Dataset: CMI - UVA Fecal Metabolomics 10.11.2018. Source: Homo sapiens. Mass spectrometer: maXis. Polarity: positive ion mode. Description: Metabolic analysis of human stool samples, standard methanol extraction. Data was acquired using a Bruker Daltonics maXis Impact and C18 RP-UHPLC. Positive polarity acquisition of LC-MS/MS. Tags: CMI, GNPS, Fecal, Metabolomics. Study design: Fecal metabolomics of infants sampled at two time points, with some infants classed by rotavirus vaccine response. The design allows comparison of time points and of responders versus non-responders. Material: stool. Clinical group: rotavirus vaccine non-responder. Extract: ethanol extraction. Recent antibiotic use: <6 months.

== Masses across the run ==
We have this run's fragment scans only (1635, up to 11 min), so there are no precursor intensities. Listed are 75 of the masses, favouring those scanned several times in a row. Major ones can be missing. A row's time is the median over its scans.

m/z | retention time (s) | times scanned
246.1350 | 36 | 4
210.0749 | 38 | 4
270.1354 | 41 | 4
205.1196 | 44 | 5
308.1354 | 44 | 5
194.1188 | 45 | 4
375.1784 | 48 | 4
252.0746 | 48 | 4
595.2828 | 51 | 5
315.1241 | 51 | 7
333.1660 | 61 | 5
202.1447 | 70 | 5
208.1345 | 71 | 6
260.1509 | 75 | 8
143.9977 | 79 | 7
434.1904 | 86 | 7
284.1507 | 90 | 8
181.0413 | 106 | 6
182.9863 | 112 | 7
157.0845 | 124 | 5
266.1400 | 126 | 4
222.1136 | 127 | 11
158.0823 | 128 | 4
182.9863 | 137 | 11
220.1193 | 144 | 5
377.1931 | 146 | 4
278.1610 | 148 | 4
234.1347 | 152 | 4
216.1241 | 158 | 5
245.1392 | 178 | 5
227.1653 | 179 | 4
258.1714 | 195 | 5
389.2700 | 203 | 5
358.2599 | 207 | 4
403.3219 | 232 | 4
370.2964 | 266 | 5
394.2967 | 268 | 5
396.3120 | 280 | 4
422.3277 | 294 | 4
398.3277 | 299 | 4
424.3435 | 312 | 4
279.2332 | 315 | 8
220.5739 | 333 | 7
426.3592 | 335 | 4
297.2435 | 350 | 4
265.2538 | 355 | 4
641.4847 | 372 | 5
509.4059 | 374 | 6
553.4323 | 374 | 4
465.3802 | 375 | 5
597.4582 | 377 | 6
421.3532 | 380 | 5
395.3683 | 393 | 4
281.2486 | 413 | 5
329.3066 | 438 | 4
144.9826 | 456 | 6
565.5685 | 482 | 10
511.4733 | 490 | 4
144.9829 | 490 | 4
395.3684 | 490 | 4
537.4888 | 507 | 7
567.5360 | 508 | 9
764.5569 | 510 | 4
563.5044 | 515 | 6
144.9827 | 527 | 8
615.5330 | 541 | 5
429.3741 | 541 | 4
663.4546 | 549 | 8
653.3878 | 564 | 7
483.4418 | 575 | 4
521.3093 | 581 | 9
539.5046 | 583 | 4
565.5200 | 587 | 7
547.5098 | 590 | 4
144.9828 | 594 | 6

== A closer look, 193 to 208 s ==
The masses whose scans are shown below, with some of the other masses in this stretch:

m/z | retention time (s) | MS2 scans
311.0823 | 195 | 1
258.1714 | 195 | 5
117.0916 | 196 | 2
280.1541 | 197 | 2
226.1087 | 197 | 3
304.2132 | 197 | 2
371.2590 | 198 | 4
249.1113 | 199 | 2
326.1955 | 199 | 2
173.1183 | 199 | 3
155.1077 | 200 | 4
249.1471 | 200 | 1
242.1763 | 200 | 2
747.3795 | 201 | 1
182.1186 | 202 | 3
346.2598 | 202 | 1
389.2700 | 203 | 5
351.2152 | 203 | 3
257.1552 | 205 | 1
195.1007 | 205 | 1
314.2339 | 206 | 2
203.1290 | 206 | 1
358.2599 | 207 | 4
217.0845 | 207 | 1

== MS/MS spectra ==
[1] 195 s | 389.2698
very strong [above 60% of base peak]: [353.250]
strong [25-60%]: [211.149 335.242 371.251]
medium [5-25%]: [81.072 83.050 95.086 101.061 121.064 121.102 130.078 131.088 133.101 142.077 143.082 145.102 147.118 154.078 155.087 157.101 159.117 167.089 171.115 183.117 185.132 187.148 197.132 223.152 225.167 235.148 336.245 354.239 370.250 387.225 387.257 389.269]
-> Composition C24H37O4+; not identified further. Class: Steroids and steroid derivatives.
Peaks:
  83.050 C5H7O+
  95.086 C7H11+
  101.061 C5H9O2+
  121.102 C9H13+
  133.101 C10H13+
  145.102 C11H13+
  147.118 C11H15+
  155.087 C12H11+
  159.117 C12H15+
  183.117 C14H15+
  187.148 C14H19+
  197.132 C15H17+
  211.149 C16H19+
  353.250 C24H33O2+ loss of 2 H2O
  389.269 precursor
Structure candidates, most likely first:
  7-Ketodeoxycholic acid, CC(CCC(=O)O)C1CCC2C3C(=O)CC4CC(O)CCC4(C)C3CC(O)C12C as [M+H-H2O]+: 0.09
  CC(CCC(=O)O)C1CCC2C3C(O)C(O)C4CC(O)CCC4(C)C3CC(O)C12C as [M+H-2H2O]+: 0.04
  3alpha,12alpha-Dihydroxy-5beta-chola-7,14-dien-24-oic Acid, CC(CCC(=O)O)C1CC=C2C3=CCC4CC(O)CCC4(C)C3CC(O)C21C as [M+H]+: 0.03
  not listed: 0.84

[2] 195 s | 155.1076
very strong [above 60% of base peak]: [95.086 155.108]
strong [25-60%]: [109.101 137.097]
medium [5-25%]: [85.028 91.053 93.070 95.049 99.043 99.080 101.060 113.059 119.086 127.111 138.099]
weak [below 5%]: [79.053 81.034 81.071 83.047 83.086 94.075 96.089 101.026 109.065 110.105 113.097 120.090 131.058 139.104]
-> Composition C9H15O2+; not identified further.
Peaks:
  81.071 C6H9+ loss of C3H6O2
  85.028 C4H5O2+ loss of C5H10
  93.070 C7H9+ loss of C2H6O2
  95.049 C6H7O+ loss of C3H8O
  95.086 C7H11+ loss of C2H4O2
  99.043 C5H7O2+ loss of C4H8
  99.080 C6H11O+ loss of C3H4O
  101.060 C5H9O2+ loss of C4H6
  109.101 C8H13+ loss of CH2O2
  119.086 C9H11+ loss of 2 H2O
  127.111 C8H15O+ loss of CO
  137.097 C9H13O+ loss of H2O
  155.108 precursor

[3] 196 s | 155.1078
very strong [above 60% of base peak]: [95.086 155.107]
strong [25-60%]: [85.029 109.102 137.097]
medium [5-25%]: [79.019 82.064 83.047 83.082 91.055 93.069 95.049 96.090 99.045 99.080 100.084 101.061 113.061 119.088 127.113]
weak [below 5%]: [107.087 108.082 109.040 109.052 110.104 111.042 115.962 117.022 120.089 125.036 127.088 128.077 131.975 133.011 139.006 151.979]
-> Composition C9H15O2+; not identified further.
Peaks:
  85.029 C4H5O2+ loss of C5H10
  91.055 C7H7+
  93.069 C7H9+ loss of C2H6O2
  95.049 C6H7O+ loss of C3H8O
  95.086 C7H11+ loss of C2H4O2
  99.045 C5H7O2+ loss of C4H8
  99.080 C6H11O+ loss of C3H4O
  101.061 C5H9O2+ loss of C4H6
  109.102 C8H13+ loss of CH2O2
  113.061 C6H9O2+ loss of C3H6
  137.097 C9H13O+ loss of H2O
  155.107 precursor

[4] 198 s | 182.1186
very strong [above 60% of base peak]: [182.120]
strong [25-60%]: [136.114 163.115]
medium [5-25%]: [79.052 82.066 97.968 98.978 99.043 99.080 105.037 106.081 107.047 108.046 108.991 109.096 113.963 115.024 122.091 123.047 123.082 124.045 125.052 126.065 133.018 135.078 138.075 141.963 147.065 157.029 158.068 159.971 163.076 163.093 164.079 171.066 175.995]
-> Precursor loses CH2O2 to 136.114. Low-mass fragments fit 82.066 C5H8N+.

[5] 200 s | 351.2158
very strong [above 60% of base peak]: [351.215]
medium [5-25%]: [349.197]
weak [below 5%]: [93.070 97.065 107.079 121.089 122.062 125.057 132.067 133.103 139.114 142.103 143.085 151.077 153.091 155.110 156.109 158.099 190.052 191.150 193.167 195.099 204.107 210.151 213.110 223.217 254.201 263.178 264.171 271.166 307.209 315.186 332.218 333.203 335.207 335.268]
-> Ion formula probably C18H32NaO5+. A better scan would help confirm this.

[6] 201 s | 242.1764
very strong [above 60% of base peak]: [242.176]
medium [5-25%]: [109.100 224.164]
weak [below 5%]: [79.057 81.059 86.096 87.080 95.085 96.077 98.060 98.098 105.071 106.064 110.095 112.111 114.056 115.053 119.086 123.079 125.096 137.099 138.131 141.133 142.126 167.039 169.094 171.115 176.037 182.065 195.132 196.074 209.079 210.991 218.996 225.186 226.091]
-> Ion formula probably C13H24NO3+.

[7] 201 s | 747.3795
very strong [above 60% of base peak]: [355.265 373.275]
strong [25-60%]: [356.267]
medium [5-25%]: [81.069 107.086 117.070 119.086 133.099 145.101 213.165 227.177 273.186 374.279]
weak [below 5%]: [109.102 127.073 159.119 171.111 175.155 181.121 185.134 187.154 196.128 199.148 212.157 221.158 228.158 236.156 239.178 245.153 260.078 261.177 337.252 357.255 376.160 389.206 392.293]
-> Composition C36H59O16+; not identified further.
Peaks:
  107.086 C8H11+
  117.070 C9H9+
  119.086 C9H11+
  145.101 C11H13+
  185.134 C14H17+
  213.165 C16H21+
  273.186 C18H25O2+
  337.252 C24H33O+
  355.265 C24H35O2+
  373.275 C24H37O3+

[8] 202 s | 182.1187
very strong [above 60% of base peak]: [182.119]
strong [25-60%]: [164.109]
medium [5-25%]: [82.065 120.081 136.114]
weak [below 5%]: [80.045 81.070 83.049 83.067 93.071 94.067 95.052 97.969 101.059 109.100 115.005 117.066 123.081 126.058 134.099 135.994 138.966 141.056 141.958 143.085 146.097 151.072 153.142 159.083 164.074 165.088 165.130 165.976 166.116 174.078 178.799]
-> Likely formula C10H15NO2 ([M+H]+, ion C10H16NO2+).
Peaks:
  81.070 C6H9+
  82.065 C5H8N+
  83.049 C5H7O+ loss of C5H9NO
  93.071 C7H9+ loss of C3H7NO2
  101.059 C5H9O2+ loss of C5H7N
  120.081 C8H10N+ loss of C2H6O2
  123.081 C8H11O+ loss of C2H5NO
  182.119 precursor
Structure candidates for C10H15NO2 [M+H]+, most likely first:
  N-Phenyldiethanolamine, OCCN(CCO)c1ccccc1: 0.13
  2-(2-hydroxyethylamino)-1-phenylethanol, OCCNCC(O)c1ccccc1: 0.10
  Oxilofrine, CNC(C)C(O)c1ccc(O)cc1: 0.04
  not listed: 0.73

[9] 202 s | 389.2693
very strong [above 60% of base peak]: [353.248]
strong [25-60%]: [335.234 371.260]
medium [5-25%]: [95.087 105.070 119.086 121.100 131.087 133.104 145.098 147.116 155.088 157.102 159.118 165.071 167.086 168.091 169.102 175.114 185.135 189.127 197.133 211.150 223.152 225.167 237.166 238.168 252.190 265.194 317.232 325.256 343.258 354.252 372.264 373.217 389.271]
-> Composition C24H37O4+; not identified further.
Peaks:
  95.087 C7H11+
  105.070 C8H9+
  119.086 C9H11+
  131.087 C10H11+
  157.102 C12H13+
  159.118 C12H15+
  165.071 C13H9+
  167.086 C13H11+
  169.102 C13H13+
  197.133 C15H17+
  211.150 C16H19+
  353.248 C24H33O2+ loss of 2 H2O
  371.260 C24H35O3+ loss of H2O
  389.271 precursor

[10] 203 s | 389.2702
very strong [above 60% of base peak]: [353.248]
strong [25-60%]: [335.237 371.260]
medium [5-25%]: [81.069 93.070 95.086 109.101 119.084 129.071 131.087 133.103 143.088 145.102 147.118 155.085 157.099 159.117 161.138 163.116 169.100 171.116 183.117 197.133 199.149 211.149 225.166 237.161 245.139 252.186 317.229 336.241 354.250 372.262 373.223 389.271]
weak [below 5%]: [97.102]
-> Composition C24H37O4+; not identified further.
Peaks:
  81.069 C6H9+
  93.070 C7H9+
  95.086 C7H11+
  97.102 C7H13+
  109.101 C8H13+
  129.071 C10H9+
  131.087 C10H11+
  145.102 C11H13+
  147.118 C11H15+
  155.085 C12H11+
  159.117 C12H15+
  183.117 C14H15+
  197.133 C15H17+
  199.149 C15H19+
  211.149 C16H19+
  225.166 C17H21+
  317.229 C24H29+
  335.237 C24H31O+ loss of 3 H2O
  353.248 C24H33O2+ loss of 2 H2O
  371.260 C24H35O3+ loss of H2O
  389.271 precursor

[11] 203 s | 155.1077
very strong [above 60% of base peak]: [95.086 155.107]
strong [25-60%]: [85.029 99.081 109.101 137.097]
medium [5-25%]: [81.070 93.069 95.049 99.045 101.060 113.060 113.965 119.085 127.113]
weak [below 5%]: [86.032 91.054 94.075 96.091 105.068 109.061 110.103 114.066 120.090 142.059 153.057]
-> Composition C9H15O2+; not identified further.
Peaks:
  81.070 C6H9+ loss of C3H6O2
  85.029 C4H5O2+ loss of C5H10
  93.069 C7H9+ loss of C2H6O2
  95.049 C6H7O+ loss of C3H8O
  95.086 C7H11+ loss of C2H4O2
  99.045 C5H7O2+ loss of C4H8
  99.081 C6H11O+ loss of C3H4O
  101.060 C5H9O2+ loss of C4H6
  109.101 C8H13+ loss of CH2O2
  113.060 C6H9O2+ loss of C3H6
  119.085 C9H11+ loss of 2 H2O
  137.097 C9H13O+ loss of H2O
  155.107 precursor

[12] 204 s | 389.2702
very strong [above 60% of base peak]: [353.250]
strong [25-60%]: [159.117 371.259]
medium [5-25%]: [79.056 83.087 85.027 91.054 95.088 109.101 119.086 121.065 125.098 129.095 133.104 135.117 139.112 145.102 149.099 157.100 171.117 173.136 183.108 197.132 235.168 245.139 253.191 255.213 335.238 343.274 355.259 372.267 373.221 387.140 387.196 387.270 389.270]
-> Composition C24H37O4+; not identified further. Class: Steroids and steroid derivatives.
Peaks:
  83.087 C6H11+
  91.054 C7H7+
  109.101 C8H13+
  119.086 C9H11+
  121.065 C8H9O+
  135.117 C10H15+
  139.112 C9H15O+
  145.102 C11H13+
  159.117 C12H15+
  171.117 C13H15+
  197.132 C15H17+
  255.213 C19H27+
  335.238 C24H31O+ loss of 3 H2O
  353.250 C24H33O2+ loss of 2 H2O
  371.259 C24H35O3+ loss of H2O
  372.267 C24H36O3+•
  389.270 precursor

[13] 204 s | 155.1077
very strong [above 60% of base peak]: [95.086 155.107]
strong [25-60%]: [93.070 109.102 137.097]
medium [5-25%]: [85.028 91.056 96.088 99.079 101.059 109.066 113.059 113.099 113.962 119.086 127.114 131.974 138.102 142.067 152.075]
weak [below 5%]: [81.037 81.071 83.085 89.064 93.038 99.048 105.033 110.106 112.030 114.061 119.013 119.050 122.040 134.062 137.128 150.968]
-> Likely formula C9H14O2 ([M+H]+, ion C9H15O2+).
Peaks:
  81.071 C6H9+ loss of C3H6O2
  85.028 C4H5O2+ loss of C5H10
  93.070 C7H9+ loss of C2H6O2
  95.086 C7H11+ loss of C2H4O2
  101.059 C5H9O2+ loss of C4H6
  109.066 C7H9O+ loss of C2H6O
  109.102 C8H13+ loss of CH2O2
  113.059 C6H9O2+ loss of C3H6
  119.086 C9H11+ loss of 2 H2O
  137.097 C9H13O+ loss of H2O
  155.107 precursor
Structure candidates for C9H14O2 [M+H]+, most likely first:
  5-pent-1-enyloxolan-2-one, CCCC=CC1CCC(=O)O1: 0.14
  5-(3-methylbut-1-enyl)oxolan-2-one, CC(C)C=CC1CCC(=O)O1: 0.04
  not listed: 0.82

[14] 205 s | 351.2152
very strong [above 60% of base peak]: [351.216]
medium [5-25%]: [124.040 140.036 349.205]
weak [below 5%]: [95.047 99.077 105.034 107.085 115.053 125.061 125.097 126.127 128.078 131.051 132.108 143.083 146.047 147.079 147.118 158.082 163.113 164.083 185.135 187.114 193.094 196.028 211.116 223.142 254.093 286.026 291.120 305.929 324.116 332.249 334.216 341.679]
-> Ion formula probably C18H32NaO5+. A better scan would help confirm this.

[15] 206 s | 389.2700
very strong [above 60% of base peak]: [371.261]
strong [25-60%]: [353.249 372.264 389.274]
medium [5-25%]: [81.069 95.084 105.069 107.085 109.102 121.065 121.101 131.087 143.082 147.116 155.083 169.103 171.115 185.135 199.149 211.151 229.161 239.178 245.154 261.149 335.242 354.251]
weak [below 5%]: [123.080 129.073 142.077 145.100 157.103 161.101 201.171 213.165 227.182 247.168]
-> Composition C24H37O4+; not identified further.
Peaks:
  81.069 C6H9+
  107.085 C8H11+
  109.102 C8H13+
  121.065 C8H9O+
  121.101 C9H13+
  123.080 C8H11O+
  131.087 C10H11+
  199.149 C15H19+
  213.165 C16H21+
  229.161 C16H21O+
  245.154 C16H21O2+
  261.149 C16H21O3+
  353.249 C24H33O2+ loss of 2 H2O
  371.261 C24H35O3+ loss of H2O
  389.274 precursor
Structure candidates for C24H36O4 [M+H]+, most likely first:
  3,12-Diketocholanic acid, CC(CCC(=O)O)C1CCC2C3CCC4CC(=O)CCC4(C)C3CC(=O)C12C: 0.11
  3alpha-Hydroxy-15-oxo-5beta-chol-8-en-24-oic Acid, CC(CCC(=O)O)C1CC(=O)C2C3=C(CCC21C)C1(C)CCC(O)CC1CC3: 0.04
  3,7-Diketocholanic acid, CC(CCC(=O)O)C1CCC2C3C(=O)CC4CC(=O)CCC4(C)C3CCC12C: 0.04
  not listed: 0.81

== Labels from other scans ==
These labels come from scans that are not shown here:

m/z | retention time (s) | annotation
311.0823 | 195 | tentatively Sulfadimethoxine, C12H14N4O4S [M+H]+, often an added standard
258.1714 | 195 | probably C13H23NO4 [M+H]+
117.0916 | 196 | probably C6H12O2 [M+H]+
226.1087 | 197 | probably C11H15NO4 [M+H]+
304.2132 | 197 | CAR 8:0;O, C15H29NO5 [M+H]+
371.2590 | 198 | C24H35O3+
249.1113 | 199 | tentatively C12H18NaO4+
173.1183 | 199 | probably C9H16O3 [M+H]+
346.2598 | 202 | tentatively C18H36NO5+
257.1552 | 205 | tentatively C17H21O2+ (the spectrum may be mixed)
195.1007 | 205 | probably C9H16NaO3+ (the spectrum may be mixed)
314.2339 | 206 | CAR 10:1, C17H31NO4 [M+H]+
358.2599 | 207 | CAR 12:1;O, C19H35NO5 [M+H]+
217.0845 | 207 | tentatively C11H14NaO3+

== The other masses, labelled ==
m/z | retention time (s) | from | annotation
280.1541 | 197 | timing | probably [M+Na]+ of the molecule that gives 258.1714 (C13H23NO4)
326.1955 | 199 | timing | probably [M+Na]+ of the molecule that gives 304.2132 (CAR 8:0;O)
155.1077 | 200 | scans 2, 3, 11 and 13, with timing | probably [M+H-H2O]+ of the molecule that gives 173.1183 (C9H16O3)
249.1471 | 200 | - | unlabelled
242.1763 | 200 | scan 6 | tentatively C13H24NO3+
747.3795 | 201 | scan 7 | C36H59O16+
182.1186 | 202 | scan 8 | probably C10H15NO2 [M+H]+
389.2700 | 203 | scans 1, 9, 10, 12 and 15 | C24H37O4+
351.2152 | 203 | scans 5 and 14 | tentatively C18H32NaO5+
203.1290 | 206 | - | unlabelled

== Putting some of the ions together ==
- At 195 s, 2 masses probably come from one molecule, C13H23NO4: 258.1714 [M+H]+ and 280.1541 [M+Na]+.
- At 197 s, 2 masses probably come from one molecule, CAR 8:0;O (C15H29NO5): 304.2132 [M+H]+ and 326.1955 [M+Na]+.
- At 199 s, 2 masses probably come from one molecule, C9H16O3: 173.1183 [M+H]+ and 155.1077 [M+H-H2O]+.